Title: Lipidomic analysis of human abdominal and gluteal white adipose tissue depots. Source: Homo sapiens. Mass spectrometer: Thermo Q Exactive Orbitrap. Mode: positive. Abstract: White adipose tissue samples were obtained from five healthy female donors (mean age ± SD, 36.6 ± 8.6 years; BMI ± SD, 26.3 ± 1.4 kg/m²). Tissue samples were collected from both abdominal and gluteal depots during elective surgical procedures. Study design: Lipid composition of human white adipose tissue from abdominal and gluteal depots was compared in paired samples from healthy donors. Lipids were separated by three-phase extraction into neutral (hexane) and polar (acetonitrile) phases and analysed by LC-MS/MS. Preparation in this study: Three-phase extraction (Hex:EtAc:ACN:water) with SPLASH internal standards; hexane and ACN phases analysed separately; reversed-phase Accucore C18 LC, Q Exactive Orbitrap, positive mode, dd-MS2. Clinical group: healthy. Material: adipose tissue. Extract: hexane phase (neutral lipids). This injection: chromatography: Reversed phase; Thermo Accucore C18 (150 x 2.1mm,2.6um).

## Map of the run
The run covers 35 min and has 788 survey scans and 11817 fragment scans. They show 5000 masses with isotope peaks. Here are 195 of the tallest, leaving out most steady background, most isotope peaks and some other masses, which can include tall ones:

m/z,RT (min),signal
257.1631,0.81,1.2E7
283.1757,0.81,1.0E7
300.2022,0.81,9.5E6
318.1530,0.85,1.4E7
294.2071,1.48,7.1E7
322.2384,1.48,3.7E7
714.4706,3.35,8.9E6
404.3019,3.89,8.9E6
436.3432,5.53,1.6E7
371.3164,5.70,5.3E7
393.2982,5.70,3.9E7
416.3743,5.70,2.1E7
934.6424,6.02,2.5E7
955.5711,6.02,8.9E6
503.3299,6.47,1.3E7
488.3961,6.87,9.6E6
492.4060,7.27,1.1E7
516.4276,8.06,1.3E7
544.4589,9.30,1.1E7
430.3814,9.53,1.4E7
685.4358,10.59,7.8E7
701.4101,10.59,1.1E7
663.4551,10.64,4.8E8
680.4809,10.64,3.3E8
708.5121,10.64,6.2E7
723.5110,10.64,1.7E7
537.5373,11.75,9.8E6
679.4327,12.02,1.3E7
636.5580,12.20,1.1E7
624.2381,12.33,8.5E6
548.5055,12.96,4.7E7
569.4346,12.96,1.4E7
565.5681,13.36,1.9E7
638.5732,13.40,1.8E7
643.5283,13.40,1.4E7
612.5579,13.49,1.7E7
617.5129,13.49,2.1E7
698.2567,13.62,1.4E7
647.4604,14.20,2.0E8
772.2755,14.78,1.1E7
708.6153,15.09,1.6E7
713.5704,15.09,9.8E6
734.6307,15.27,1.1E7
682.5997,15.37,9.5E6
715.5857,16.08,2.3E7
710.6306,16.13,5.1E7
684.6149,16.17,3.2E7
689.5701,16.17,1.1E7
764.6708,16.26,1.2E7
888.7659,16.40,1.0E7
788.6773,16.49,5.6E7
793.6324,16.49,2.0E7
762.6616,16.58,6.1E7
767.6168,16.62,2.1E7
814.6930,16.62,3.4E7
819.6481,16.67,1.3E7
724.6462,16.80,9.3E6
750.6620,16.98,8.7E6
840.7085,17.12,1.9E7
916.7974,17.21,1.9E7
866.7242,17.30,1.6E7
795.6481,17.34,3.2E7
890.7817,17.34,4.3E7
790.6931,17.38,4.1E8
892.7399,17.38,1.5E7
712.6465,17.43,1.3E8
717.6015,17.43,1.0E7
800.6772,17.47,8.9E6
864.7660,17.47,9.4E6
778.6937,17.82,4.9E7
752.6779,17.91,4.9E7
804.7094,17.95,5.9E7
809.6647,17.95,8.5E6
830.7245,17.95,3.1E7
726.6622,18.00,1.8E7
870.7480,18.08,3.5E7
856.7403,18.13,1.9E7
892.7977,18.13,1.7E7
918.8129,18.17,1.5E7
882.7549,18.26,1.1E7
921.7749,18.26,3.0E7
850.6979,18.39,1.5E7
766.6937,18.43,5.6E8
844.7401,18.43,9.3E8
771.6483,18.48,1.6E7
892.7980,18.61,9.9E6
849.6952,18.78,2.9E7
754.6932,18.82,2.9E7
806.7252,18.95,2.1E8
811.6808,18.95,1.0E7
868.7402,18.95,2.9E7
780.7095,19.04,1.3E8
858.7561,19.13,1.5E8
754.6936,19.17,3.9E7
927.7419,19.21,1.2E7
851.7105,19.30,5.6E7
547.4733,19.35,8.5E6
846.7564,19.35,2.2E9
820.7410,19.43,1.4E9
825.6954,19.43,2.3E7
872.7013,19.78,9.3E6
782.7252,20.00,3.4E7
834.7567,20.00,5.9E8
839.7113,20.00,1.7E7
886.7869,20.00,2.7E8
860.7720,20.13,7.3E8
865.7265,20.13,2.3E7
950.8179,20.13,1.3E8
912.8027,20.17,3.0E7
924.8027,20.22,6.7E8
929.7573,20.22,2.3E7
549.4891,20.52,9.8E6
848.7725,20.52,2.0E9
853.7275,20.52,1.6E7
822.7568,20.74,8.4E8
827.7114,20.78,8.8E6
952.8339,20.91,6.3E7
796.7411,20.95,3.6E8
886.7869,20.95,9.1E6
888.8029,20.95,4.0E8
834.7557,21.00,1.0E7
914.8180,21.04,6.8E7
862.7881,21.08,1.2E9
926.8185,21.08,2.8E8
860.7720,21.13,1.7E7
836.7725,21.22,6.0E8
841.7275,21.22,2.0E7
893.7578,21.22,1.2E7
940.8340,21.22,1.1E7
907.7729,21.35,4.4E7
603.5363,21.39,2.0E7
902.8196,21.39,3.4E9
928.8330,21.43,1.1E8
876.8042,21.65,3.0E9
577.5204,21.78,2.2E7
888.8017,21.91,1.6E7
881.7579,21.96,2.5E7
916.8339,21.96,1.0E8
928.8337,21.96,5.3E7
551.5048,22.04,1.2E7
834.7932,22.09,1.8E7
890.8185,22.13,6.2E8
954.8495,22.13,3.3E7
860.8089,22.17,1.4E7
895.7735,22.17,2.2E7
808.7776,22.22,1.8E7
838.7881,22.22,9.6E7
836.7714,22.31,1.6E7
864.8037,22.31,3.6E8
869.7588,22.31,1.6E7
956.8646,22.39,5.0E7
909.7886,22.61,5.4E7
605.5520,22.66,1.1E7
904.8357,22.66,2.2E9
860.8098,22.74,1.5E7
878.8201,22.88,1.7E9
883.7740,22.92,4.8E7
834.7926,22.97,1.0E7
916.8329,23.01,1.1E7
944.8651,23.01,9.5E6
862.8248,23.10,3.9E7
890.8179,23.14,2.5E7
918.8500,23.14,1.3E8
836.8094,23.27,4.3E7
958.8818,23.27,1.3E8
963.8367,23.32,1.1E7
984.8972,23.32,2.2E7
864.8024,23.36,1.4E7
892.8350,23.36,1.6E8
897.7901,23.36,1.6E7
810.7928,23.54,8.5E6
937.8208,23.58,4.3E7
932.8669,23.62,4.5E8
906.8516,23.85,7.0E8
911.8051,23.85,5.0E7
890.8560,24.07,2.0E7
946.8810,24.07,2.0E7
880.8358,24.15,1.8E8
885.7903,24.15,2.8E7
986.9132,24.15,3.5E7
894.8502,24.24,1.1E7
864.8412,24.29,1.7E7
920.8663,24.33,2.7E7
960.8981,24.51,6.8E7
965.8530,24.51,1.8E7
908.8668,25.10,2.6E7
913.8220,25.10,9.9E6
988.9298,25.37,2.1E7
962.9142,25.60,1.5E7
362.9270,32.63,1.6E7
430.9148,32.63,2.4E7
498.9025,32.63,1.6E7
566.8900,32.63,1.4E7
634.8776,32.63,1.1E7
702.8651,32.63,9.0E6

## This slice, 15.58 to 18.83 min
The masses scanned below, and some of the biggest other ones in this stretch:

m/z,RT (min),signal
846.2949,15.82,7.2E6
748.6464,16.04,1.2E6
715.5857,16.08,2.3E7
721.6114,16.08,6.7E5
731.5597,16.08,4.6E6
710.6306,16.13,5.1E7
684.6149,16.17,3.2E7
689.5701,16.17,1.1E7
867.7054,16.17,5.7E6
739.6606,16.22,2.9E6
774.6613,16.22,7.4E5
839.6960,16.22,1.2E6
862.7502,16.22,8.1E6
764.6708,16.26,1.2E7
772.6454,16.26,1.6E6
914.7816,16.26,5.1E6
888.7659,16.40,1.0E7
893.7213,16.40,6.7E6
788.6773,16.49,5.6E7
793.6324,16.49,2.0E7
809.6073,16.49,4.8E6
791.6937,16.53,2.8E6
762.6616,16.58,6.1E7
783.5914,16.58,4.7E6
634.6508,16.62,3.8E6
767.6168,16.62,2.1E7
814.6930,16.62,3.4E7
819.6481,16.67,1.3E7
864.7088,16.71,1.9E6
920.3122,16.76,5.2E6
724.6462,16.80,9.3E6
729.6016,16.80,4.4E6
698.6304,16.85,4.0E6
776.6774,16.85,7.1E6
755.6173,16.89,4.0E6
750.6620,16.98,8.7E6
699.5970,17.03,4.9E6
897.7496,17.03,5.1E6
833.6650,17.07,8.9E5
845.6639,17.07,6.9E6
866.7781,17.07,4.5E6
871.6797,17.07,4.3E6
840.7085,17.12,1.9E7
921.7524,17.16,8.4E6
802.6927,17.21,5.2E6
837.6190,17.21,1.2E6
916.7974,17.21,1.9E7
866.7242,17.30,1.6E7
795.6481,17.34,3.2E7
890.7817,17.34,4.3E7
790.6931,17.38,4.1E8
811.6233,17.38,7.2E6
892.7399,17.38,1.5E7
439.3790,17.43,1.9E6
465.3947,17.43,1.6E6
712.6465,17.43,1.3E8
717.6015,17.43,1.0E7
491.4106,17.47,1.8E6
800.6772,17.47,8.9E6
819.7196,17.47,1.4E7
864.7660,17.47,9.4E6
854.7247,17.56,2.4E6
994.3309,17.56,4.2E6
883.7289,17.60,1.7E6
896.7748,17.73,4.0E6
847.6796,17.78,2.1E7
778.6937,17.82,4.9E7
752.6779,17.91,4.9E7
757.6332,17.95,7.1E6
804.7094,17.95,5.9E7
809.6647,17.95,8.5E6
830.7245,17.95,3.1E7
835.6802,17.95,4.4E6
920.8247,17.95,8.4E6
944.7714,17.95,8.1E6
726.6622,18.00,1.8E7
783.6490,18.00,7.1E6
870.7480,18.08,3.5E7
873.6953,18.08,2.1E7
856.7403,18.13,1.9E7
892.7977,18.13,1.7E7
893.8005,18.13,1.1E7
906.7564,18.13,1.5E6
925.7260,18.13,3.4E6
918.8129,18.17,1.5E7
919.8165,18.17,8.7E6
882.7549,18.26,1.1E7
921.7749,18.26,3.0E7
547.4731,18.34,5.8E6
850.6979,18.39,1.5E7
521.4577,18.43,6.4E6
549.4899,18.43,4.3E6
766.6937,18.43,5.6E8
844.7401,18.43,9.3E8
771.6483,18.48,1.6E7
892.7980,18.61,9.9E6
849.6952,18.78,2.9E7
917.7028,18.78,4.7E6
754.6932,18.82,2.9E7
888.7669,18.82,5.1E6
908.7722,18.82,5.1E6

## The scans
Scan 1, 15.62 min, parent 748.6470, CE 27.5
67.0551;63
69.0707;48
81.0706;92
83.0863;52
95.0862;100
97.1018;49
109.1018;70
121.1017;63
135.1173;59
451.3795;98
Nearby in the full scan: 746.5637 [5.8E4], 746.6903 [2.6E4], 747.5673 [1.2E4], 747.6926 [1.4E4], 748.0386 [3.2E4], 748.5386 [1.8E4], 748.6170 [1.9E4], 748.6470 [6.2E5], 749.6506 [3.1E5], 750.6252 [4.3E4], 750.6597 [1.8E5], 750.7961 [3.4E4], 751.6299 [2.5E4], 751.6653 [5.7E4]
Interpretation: Assigned product ions: 451.3795 C28H51O4+, 95.0862 C7H11+. Level 3: TG 43:3 | C46H82O6 | [M+NH4]+. Sum composition; the individual chains are not resolved.

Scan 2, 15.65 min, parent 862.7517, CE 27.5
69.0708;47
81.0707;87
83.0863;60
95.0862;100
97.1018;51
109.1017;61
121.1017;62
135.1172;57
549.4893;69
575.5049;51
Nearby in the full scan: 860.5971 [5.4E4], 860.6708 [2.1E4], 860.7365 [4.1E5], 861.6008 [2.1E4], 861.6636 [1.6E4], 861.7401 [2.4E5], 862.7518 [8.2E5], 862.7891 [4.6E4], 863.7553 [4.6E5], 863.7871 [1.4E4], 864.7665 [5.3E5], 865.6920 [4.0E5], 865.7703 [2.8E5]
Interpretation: Tentative composition C53H100NO7+.

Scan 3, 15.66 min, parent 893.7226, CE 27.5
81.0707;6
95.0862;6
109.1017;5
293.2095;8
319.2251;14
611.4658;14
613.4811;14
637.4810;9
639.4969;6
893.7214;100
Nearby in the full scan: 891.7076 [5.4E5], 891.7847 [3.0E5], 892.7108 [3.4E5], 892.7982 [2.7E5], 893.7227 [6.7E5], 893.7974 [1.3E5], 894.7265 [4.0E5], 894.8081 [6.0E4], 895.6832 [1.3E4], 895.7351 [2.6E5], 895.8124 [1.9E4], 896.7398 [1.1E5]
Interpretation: Ion formula C55H98NaO7+; adduct and structure open. Class: Glycerolipids.

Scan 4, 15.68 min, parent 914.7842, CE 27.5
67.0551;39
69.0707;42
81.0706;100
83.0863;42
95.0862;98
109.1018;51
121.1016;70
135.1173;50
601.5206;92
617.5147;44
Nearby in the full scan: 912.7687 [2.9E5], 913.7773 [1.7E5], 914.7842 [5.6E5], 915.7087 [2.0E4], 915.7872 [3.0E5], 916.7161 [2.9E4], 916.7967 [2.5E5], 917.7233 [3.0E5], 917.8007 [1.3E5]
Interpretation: Likely formula C57H100O7 ([M+NH4]+, ion C57H104NO7+). Class: Glycerolipids.

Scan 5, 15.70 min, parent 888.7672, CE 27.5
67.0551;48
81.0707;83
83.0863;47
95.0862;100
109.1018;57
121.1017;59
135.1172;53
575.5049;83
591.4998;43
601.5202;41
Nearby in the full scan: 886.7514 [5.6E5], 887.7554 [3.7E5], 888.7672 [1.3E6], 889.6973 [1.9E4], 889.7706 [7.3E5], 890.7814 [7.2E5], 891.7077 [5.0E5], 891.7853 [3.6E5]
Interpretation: Fragments: 575.5049 C37H67O4+, 95.0862 C7H11+, 81.0707 C6H9+. Tentative composition C55H102NO7+.

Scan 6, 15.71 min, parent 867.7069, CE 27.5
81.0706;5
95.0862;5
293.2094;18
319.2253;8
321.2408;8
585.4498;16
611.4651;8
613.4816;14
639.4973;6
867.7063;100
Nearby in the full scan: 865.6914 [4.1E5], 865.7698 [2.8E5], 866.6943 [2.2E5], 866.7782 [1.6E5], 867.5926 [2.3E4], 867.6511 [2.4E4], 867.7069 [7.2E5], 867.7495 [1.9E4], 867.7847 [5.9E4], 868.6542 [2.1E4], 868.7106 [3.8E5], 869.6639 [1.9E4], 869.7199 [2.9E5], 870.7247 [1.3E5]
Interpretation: Fragments: 639.4973 C39H68NaO5+, 613.4816 C37H66NaO5+, 321.2408 C18H34NaO3+, 319.2253 C18H32NaO3+, 293.2094 C16H30NaO3+, 95.0862 C7H11+. Tentative composition C53H96NaO7+.

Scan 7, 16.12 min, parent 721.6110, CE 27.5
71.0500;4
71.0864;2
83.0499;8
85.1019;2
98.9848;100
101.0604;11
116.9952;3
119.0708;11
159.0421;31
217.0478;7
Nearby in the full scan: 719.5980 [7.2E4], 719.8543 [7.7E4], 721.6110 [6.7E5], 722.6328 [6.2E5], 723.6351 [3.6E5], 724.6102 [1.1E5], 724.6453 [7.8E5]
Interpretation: By mass alone: 119.0708 C5H11O3+, 101.0604 C5H9O2+, 83.0499 C5H7O+. Formula candidates: C46H82NaO4+, score 0.19. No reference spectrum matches.

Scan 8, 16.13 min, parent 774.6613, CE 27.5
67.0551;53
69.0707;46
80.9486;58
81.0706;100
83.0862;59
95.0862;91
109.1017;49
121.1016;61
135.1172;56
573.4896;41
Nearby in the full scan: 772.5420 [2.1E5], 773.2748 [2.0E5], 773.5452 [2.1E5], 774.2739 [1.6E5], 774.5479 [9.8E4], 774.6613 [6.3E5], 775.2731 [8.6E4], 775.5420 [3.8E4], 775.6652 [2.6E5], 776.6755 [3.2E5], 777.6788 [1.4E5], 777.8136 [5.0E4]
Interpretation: Ion formula C48H88NO6+; adduct and structure open.

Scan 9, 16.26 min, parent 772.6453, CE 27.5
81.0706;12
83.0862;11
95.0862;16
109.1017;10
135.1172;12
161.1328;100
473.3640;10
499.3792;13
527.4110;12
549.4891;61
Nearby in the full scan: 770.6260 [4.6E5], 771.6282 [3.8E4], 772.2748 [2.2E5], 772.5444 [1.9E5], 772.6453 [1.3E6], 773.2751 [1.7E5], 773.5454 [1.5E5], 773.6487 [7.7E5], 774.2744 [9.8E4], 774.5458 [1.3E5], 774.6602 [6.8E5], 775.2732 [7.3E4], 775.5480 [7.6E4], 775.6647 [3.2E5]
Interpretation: Ion formula C46H87NNaO6+; adduct and structure open. Another ion of the same compound would help confirm this.

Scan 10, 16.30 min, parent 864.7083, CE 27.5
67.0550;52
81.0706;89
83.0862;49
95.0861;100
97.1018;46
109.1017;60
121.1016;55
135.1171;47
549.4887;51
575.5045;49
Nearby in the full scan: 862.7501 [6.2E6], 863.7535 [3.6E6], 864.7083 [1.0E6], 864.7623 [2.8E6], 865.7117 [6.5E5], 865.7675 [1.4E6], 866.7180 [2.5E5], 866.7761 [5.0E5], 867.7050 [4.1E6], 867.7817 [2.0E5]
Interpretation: Assigned product ions: 95.0861 C7H11+, 81.0706 C6H9+. Tentative composition C55H94NO6+. The spectrum may be mixed.

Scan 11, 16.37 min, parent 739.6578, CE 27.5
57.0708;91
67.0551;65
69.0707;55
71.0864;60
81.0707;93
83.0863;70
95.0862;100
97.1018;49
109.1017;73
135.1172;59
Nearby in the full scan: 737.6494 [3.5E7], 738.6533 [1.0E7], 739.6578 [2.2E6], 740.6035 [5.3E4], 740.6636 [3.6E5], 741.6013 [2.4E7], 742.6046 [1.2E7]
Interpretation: Ion formula C44H87N2O6+; adduct and structure open. Another ion of the same compound would help confirm this.

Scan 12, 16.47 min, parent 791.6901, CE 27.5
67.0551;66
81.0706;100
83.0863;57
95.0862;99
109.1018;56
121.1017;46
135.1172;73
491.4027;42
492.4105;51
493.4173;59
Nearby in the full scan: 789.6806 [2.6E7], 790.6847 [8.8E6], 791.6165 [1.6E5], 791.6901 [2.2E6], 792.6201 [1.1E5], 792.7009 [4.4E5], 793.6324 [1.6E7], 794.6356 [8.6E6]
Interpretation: Ion formula C48H91N2O6+; adduct and structure open. Another ion of the same compound would help confirm this.

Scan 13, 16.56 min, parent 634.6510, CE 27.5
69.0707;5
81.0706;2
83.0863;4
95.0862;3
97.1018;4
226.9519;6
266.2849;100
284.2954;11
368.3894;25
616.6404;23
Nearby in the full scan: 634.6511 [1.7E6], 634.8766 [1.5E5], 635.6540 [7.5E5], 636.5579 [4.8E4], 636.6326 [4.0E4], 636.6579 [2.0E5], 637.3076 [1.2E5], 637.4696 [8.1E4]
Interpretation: Ion formula C42H84NO2+; adduct and structure open.

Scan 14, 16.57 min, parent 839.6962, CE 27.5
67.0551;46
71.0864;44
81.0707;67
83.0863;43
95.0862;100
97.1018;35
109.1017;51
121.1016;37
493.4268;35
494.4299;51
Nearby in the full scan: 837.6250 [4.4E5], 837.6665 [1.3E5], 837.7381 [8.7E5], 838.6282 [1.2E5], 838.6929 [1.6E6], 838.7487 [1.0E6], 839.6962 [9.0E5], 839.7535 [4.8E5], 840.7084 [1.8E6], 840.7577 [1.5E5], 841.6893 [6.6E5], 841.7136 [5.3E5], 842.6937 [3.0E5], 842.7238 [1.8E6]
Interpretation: Tentative composition C53H92NO6+.

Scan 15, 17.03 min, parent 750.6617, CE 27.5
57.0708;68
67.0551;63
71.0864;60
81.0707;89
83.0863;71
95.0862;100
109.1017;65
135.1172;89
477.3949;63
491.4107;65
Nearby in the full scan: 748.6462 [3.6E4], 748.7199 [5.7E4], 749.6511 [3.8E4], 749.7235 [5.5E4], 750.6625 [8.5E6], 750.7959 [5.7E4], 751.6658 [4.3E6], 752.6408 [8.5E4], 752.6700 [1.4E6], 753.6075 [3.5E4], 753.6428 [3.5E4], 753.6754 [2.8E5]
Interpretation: Lipid: TG 43:2 (C46H84O6, [M+NH4]+). Only the total of carbons and double bonds is known.

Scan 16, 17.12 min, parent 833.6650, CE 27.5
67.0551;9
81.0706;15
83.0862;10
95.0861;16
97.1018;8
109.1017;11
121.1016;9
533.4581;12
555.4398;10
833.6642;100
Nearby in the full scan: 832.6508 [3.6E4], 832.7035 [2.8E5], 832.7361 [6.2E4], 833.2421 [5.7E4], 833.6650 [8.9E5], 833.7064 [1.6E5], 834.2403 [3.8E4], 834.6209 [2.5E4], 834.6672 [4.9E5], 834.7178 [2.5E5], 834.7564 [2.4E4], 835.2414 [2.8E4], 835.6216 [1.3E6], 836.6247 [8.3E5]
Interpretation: Tentative composition C52H90NaO6+.

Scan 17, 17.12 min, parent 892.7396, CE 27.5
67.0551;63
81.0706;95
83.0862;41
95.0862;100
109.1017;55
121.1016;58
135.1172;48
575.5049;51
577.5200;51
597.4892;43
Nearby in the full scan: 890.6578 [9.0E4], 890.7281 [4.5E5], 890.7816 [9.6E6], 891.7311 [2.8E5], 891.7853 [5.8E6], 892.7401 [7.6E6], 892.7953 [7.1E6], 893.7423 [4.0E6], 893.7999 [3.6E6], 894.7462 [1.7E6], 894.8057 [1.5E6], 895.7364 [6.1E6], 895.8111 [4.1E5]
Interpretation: Peaks explained: 109.1017 C8H13+, 95.0862 C7H11+, 81.0706 C6H9+, 67.0551 C5H7+. [M+NH4]+ of TG 54:8, C57H94O6 (rule-based lipid annotation). Sum composition; the individual chains are not resolved.

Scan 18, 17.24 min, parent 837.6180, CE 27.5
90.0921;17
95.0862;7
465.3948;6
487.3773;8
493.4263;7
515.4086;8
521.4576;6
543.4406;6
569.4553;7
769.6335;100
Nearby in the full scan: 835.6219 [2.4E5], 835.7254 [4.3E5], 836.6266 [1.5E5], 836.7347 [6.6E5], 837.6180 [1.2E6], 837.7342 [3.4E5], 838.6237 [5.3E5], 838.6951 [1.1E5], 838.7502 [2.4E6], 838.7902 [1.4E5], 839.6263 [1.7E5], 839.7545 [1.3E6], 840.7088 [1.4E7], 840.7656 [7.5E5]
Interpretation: By mass alone: 95.0862 C7H11+, 90.0921 C4H12NO+. No confident formula. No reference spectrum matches.

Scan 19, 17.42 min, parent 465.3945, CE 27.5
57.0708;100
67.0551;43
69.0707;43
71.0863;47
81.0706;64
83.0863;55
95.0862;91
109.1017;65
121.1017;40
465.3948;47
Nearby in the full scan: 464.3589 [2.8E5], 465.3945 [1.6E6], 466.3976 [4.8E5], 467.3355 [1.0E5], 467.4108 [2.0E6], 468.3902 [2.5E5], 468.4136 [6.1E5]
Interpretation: Ion formula C29H53O4+; adduct and structure open. Class: Glycerolipids.

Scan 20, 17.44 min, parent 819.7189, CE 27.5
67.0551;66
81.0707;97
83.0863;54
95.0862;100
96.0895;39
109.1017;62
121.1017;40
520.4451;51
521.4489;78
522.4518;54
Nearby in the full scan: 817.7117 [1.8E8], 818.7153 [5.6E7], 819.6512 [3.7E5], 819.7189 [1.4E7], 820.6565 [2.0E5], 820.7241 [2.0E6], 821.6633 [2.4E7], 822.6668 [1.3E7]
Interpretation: Ion formula C50H95N2O6+; adduct and structure open. Another ion of the same compound would help confirm this.

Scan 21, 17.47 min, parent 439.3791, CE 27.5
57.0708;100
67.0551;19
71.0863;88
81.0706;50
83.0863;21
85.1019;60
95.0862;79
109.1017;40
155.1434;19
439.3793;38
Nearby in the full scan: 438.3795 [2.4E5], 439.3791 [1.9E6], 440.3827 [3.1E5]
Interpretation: Fragments: 95.0862 C7H11+, 71.0863 C5H11+, 57.0708 C4H9+. Ion formula C27H51O4+; adduct and structure open.

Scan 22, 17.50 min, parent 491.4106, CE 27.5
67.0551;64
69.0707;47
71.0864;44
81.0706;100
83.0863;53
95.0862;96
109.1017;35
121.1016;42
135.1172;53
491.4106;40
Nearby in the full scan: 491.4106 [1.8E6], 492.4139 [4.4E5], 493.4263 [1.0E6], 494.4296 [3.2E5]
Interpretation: Fragments: 95.0862 C7H11+, 83.0863 C6H11+, 81.0706 C6H9+, 71.0864 C5H11+, 69.0707 C5H9+, 67.0551 C5H7+. Ion formula C31H55O4+; adduct and structure open. Class: Glycerolipids.

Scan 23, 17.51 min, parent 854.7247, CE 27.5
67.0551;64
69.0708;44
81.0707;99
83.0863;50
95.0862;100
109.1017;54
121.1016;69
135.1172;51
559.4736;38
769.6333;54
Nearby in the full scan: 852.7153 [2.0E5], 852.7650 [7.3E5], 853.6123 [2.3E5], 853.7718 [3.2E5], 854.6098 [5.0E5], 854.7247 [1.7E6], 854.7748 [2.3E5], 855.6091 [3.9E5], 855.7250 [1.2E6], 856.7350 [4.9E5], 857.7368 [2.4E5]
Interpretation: Peaks explained: 109.1017 C8H13+, 95.0862 C7H11+, 81.0707 C6H9+, 67.0551 C5H7+. triacylglycerol; TG 51:6; C54H92O6; [M+NH4]+. Only the total of carbons and double bonds is known.

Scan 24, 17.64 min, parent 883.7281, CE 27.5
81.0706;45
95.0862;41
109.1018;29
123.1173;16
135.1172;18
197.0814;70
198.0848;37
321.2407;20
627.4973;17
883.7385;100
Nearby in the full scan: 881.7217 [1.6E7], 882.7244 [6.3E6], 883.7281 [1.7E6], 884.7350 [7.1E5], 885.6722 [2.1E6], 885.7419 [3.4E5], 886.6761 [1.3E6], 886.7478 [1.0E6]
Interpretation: By mass alone: 109.1018 C8H13+, 95.0862 C7H11+, 81.0706 C6H9+. No confident formula. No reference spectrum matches.

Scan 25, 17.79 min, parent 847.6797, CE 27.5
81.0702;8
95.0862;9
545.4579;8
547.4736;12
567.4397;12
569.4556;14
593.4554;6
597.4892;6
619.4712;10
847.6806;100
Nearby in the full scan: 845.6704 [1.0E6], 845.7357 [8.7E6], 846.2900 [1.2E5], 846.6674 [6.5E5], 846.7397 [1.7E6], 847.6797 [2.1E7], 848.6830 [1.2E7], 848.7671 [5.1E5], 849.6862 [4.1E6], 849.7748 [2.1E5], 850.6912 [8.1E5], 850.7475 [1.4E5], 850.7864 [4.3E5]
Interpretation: Assigned ions: 569.4556 C35H62NaO4+, 567.4397 C35H60NaO4+. Tentative composition C53H92NaO6+.

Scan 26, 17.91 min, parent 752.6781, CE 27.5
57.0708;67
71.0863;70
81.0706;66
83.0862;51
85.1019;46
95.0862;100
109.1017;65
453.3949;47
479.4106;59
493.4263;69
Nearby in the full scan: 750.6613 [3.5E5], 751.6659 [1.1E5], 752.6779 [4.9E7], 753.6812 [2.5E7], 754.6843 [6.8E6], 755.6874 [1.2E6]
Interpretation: Level 3: TG 43:1 | C46H86O6 | [M+NH4]+. Only the total of carbons and double bonds is known.

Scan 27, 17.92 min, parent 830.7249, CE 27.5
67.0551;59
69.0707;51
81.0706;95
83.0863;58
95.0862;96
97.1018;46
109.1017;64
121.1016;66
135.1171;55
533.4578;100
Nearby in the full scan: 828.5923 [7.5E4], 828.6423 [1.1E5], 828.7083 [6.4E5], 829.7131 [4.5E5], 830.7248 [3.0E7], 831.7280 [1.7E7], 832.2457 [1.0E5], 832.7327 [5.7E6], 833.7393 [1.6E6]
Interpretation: triacylglycerol; TG 49:4; C52H92O6; [M+NH4]+. Only the total of carbons and double bonds is known.

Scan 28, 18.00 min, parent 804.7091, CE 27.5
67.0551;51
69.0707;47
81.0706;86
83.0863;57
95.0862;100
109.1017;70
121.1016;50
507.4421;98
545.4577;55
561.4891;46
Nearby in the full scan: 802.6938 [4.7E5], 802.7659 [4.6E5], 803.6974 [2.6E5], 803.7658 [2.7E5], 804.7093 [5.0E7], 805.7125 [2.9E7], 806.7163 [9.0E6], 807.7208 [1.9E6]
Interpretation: Fragment formulas: 507.4421 C32H59O4+, 95.0862 C7H11+. Level 3: TG 47:3 | C50H90O6 | [M+NH4]+. Only the total of carbons and double bonds is known.

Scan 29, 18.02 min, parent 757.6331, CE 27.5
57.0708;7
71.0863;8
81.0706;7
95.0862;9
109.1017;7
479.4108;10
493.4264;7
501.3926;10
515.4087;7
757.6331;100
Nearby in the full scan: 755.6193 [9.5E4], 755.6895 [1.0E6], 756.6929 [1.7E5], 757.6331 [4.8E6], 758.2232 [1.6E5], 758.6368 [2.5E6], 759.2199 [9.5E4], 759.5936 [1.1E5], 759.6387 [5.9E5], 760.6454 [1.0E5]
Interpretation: Elutes with scan 26, and the two masses fit one molecule, C46H86O6, as [M+NH4]+ there and [M+Na]+ here. That would make the ion C46H86NaO6+.

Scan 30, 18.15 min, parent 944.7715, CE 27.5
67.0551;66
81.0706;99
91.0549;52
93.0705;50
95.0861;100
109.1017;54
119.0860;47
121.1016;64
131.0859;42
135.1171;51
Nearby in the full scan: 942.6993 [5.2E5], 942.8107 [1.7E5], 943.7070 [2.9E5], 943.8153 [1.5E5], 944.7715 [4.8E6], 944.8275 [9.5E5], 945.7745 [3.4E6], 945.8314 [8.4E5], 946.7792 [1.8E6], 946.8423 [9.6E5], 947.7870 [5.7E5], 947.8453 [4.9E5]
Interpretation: Assigned product ions: 109.1017 C8H13+, 95.0861 C7H11+, 81.0706 C6H9+, 67.0551 C5H7+. Likely formula C61H98O6 ([M+NH4]+, ion C61H102NO6+).

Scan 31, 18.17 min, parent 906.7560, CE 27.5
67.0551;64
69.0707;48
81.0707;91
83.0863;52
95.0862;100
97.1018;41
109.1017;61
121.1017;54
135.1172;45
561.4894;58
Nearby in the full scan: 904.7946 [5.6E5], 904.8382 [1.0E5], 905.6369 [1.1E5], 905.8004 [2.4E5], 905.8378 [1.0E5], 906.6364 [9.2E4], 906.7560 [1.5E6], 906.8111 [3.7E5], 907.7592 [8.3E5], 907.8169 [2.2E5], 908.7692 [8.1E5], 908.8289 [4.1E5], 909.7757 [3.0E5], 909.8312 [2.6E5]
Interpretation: Likely formula C58H96O6 ([M+NH4]+, ion C58H100NO6+).

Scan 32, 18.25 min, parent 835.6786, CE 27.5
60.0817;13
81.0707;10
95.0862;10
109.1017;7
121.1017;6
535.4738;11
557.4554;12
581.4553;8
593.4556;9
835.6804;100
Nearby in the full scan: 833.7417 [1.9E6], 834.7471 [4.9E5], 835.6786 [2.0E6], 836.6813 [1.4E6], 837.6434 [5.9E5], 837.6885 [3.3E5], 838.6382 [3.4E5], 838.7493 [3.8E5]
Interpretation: This mass peaks at the same time as that of scan 27, and the two masses fit one molecule, C52H92O6, as [M+NH4]+ there and [M+Na]+ here. The ion is then C52H92NaO6+.

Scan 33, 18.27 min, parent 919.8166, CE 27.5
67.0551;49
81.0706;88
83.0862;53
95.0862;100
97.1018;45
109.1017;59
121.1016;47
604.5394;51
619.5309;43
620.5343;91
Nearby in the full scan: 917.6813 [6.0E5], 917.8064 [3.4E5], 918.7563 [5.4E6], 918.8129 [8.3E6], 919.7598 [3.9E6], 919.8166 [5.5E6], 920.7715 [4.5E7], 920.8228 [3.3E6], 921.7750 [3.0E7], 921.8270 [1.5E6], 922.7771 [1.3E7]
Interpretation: Tentative composition C57H108NO7+.

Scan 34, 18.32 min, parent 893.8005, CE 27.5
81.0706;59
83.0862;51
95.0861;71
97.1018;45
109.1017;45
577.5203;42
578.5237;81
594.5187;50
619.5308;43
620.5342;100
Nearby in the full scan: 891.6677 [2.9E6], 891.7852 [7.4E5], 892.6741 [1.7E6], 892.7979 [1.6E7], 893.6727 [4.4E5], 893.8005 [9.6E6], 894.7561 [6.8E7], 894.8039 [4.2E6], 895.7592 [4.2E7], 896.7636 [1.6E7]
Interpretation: Ion formula C55H106NO7+; adduct and structure open. What was isolated is the M+1 isotope of that ion.

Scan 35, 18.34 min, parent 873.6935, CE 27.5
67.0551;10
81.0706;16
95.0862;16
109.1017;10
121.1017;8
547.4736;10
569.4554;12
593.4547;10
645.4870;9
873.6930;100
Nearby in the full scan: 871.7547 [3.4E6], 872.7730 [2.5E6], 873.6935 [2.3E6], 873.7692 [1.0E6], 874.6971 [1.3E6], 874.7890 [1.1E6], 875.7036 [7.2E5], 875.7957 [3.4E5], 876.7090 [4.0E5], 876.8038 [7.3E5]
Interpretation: By mass alone: 109.1017 C8H13+, 95.0862 C7H11+, 81.0706 C6H9+, 67.0551 C5H7+. No confident formula. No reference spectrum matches.

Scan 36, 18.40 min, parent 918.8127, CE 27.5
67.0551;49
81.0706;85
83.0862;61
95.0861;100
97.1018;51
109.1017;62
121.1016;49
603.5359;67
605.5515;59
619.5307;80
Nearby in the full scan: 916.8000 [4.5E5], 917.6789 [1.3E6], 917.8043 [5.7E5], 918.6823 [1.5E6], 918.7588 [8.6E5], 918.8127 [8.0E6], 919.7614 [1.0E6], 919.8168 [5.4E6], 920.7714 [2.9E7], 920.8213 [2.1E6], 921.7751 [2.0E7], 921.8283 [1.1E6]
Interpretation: Tentative composition C57H108NO7+.

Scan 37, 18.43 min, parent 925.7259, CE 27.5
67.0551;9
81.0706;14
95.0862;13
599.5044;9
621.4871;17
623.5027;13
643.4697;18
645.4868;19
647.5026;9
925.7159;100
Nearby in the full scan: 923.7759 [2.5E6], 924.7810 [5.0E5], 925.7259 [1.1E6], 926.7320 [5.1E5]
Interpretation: By mass alone: 95.0862 C7H11+, 81.0706 C6H9+, 67.0551 C5H7+. No confident formula. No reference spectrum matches.

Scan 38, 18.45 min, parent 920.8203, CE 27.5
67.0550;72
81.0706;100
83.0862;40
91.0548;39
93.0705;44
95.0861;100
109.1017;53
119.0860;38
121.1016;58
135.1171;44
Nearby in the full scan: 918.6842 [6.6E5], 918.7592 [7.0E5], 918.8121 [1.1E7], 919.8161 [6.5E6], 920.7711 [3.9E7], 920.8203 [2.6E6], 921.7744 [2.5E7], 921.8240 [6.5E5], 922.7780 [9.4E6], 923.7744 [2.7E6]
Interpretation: Tentative composition C57H108NO7+. The spectrum may be mixed.

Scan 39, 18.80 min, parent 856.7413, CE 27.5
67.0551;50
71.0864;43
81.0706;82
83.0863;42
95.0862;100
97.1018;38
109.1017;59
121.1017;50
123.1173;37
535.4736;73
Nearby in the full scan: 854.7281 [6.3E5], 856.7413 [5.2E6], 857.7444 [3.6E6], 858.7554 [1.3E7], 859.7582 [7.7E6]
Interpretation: Assigned product ions: 535.4736 C34H63O4+, 109.1017 C8H13+, 95.0862 C7H11+, 81.0706 C6H9+, 71.0864 C5H11+, 67.0551 C5H7+. Tentative composition C54H98NO6+.

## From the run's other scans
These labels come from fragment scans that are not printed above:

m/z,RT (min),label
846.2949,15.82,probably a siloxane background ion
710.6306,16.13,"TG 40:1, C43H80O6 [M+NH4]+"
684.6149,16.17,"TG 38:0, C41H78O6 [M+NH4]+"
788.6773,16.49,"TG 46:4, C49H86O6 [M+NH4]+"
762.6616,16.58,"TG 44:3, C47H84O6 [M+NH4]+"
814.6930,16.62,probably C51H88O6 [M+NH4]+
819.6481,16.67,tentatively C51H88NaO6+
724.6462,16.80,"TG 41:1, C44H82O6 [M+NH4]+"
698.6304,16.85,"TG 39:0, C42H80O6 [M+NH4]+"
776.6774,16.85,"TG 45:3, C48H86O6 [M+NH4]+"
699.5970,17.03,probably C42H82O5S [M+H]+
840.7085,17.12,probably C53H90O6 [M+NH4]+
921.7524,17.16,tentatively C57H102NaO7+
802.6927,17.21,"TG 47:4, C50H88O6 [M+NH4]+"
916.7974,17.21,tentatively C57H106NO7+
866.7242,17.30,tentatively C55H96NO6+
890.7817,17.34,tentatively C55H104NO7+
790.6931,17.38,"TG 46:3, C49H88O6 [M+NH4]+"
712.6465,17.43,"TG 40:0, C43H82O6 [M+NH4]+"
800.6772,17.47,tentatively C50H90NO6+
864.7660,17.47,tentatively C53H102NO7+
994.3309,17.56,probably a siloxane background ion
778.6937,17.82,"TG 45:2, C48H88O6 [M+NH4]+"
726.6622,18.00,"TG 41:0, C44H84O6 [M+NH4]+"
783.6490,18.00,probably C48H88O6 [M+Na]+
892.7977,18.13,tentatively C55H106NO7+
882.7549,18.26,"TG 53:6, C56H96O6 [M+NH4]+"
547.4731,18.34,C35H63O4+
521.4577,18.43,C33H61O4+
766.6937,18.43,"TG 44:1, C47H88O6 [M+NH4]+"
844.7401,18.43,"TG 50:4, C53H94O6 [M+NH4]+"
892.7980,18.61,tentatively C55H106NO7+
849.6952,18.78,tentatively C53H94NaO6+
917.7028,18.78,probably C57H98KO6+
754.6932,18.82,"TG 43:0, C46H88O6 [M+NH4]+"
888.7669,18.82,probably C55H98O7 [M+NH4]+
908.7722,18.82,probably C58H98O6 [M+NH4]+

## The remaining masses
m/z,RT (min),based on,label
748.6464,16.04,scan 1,"TG 43:3, C46H82O6 [M+NH4]+"
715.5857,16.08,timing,probably [M+Na]+ of the molecule that gives 710.6306 (TG 40:1)
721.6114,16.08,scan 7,unknown
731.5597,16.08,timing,probably [M+K]+ of the molecule that gives 710.6306 (TG 40:1)
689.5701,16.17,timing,probably [M+Na]+ of the molecule that gives 684.6149 (TG 38:0)
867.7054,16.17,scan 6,tentatively C53H96NaO7+
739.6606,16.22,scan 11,probably C44H87N2O6+
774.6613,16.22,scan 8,C48H88NO6+
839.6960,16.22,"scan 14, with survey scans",probably an isotope peak of 838.6927
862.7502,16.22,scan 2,tentatively C53H100NO7+
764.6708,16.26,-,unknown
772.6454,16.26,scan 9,probably C46H87NNaO6+
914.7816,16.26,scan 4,probably C57H100O7 [M+NH4]+
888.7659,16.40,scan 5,tentatively C55H102NO7+
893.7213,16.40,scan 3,C55H98NaO7+
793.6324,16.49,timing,probably [M+Na]+ of the molecule that gives 788.6773 (TG 46:4)
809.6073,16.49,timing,probably [M+K]+ of the molecule that gives 788.6773 (TG 46:4)
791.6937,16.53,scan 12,probably C48H91N2O6+
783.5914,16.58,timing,probably [M+K]+ of the molecule that gives 762.6616 (TG 44:3)
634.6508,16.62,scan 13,C42H84NO2+
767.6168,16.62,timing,probably [M+Na]+ of the molecule that gives 762.6616 (TG 44:3)
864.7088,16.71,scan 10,tentatively C55H94NO6+ (the spectrum may be mixed)
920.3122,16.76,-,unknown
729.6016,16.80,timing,probably [M+Na]+ of the molecule that gives 724.6462 (TG 41:1)
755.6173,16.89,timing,probably [M+Na]+ of the molecule that gives 750.6620 (TG 43:2)
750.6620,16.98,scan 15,"TG 43:2, C46H84O6 [M+NH4]+"
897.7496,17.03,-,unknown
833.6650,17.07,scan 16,tentatively C52H90NaO6+
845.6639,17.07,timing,probably [M+Na]+ of the molecule that gives 840.7085 (C53H90O6)
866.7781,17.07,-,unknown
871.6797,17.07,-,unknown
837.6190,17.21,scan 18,unknown
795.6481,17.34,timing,probably [M+Na]+ of the molecule that gives 790.6931 (TG 46:3)
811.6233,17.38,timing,probably [M+K]+ of the molecule that gives 790.6931 (TG 46:3)
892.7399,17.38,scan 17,"TG 54:8, C57H94O6 [M+NH4]+"
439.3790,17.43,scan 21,C27H51O4+
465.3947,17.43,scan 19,C29H53O4+
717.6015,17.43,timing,probably [M+Na]+ of the molecule that gives 712.6465 (TG 40:0)
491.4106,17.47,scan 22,C31H55O4+
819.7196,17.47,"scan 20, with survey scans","probably an isotope peak of 816.7087, and not the ion that its scan alone suggests"
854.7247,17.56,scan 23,"TG 51:6, C54H92O6 [M+NH4]+"
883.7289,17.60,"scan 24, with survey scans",probably an isotope peak of 880.7177
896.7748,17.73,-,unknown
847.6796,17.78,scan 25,tentatively C53H92NaO6+
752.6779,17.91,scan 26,"TG 43:1, C46H86O6 [M+NH4]+"
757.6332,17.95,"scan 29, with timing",probably [M+Na]+ of the molecule that gives 752.6779 (TG 43:1)
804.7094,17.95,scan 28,"TG 47:3, C50H90O6 [M+NH4]+"
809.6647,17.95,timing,probably [M+Na]+ of the molecule that gives 804.7094 (TG 47:3)
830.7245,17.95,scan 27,"TG 49:4, C52H92O6 [M+NH4]+"
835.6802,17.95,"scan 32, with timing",probably [M+Na]+ of the molecule that gives 830.7245 (TG 49:4)
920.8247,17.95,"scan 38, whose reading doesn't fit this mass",unknown
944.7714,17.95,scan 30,probably C61H98O6 [M+NH4]+
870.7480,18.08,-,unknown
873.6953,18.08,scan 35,unknown
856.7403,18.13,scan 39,tentatively C54H98NO6+
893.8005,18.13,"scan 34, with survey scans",probably an isotope peak of 892.7977
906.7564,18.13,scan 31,probably C58H96O6 [M+NH4]+
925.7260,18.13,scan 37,unknown
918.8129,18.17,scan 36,tentatively C57H108NO7+
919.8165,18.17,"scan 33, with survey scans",probably an isotope peak of 918.8129
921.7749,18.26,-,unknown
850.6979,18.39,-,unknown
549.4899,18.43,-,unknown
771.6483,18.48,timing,probably [M+Na]+ of the molecule that gives 766.6937 (TG 44:1)

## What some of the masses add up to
- At 16.13 min, 3 masses probably come from one molecule, TG 40:1 (C43H80O6): 710.6306 [M+NH4]+, 715.5857 [M+Na]+ and 731.5597 [M+K]+.
- At 16.17 min, 2 masses probably come from one molecule, TG 38:0 (C41H78O6): 684.6149 [M+NH4]+ and 689.5701 [M+Na]+.
- At 16.49 min, 3 masses probably come from one molecule, TG 46:4 (C49H86O6): 788.6773 [M+NH4]+, 793.6324 [M+Na]+ and 809.6073 [M+K]+.
- At 16.58 min, 3 masses probably come from one molecule, TG 44:3 (C47H84O6): 762.6616 [M+NH4]+, 767.6168 [M+Na]+ and 783.5914 [M+K]+.
- At 16.80 min, 2 masses probably come from one molecule, TG 41:1 (C44H82O6): 724.6462 [M+NH4]+ and 729.6016 [M+Na]+.
- At 16.98 min, 2 masses probably come from one molecule, TG 43:2 (C46H84O6): 750.6620 [M+NH4]+ and 755.6173 [M+Na]+.
- At 17.12 min, 2 masses probably come from one molecule, C53H90O6: 840.7085 [M+NH4]+ and 845.6639 [M+Na]+.
- At 17.38 min, 3 masses probably come from one molecule, TG 46:3 (C49H88O6): 790.6931 [M+NH4]+, 795.6481 [M+Na]+ and 811.6233 [M+K]+.
- At 17.43 min, 2 masses probably come from one molecule, TG 40:0 (C43H82O6): 712.6465 [M+NH4]+ and 717.6015 [M+Na]+.
- At 17.91 min, 2 masses probably come from one molecule, TG 43:1 (C46H86O6): 752.6779 [M+NH4]+ and 757.6332 [M+Na]+.
- At 17.95 min, 2 masses probably come from one molecule, TG 47:3 (C50H90O6): 804.7094 [M+NH4]+ and 809.6647 [M+Na]+.
- At 17.95 min, 2 masses probably come from one molecule, TG 49:4 (C52H92O6): 830.7245 [M+NH4]+ and 835.6802 [M+Na]+.
- At 18.43 min, 2 masses probably come from one molecule, TG 44:1 (C47H88O6): 766.6937 [M+NH4]+ and 771.6483 [M+Na]+.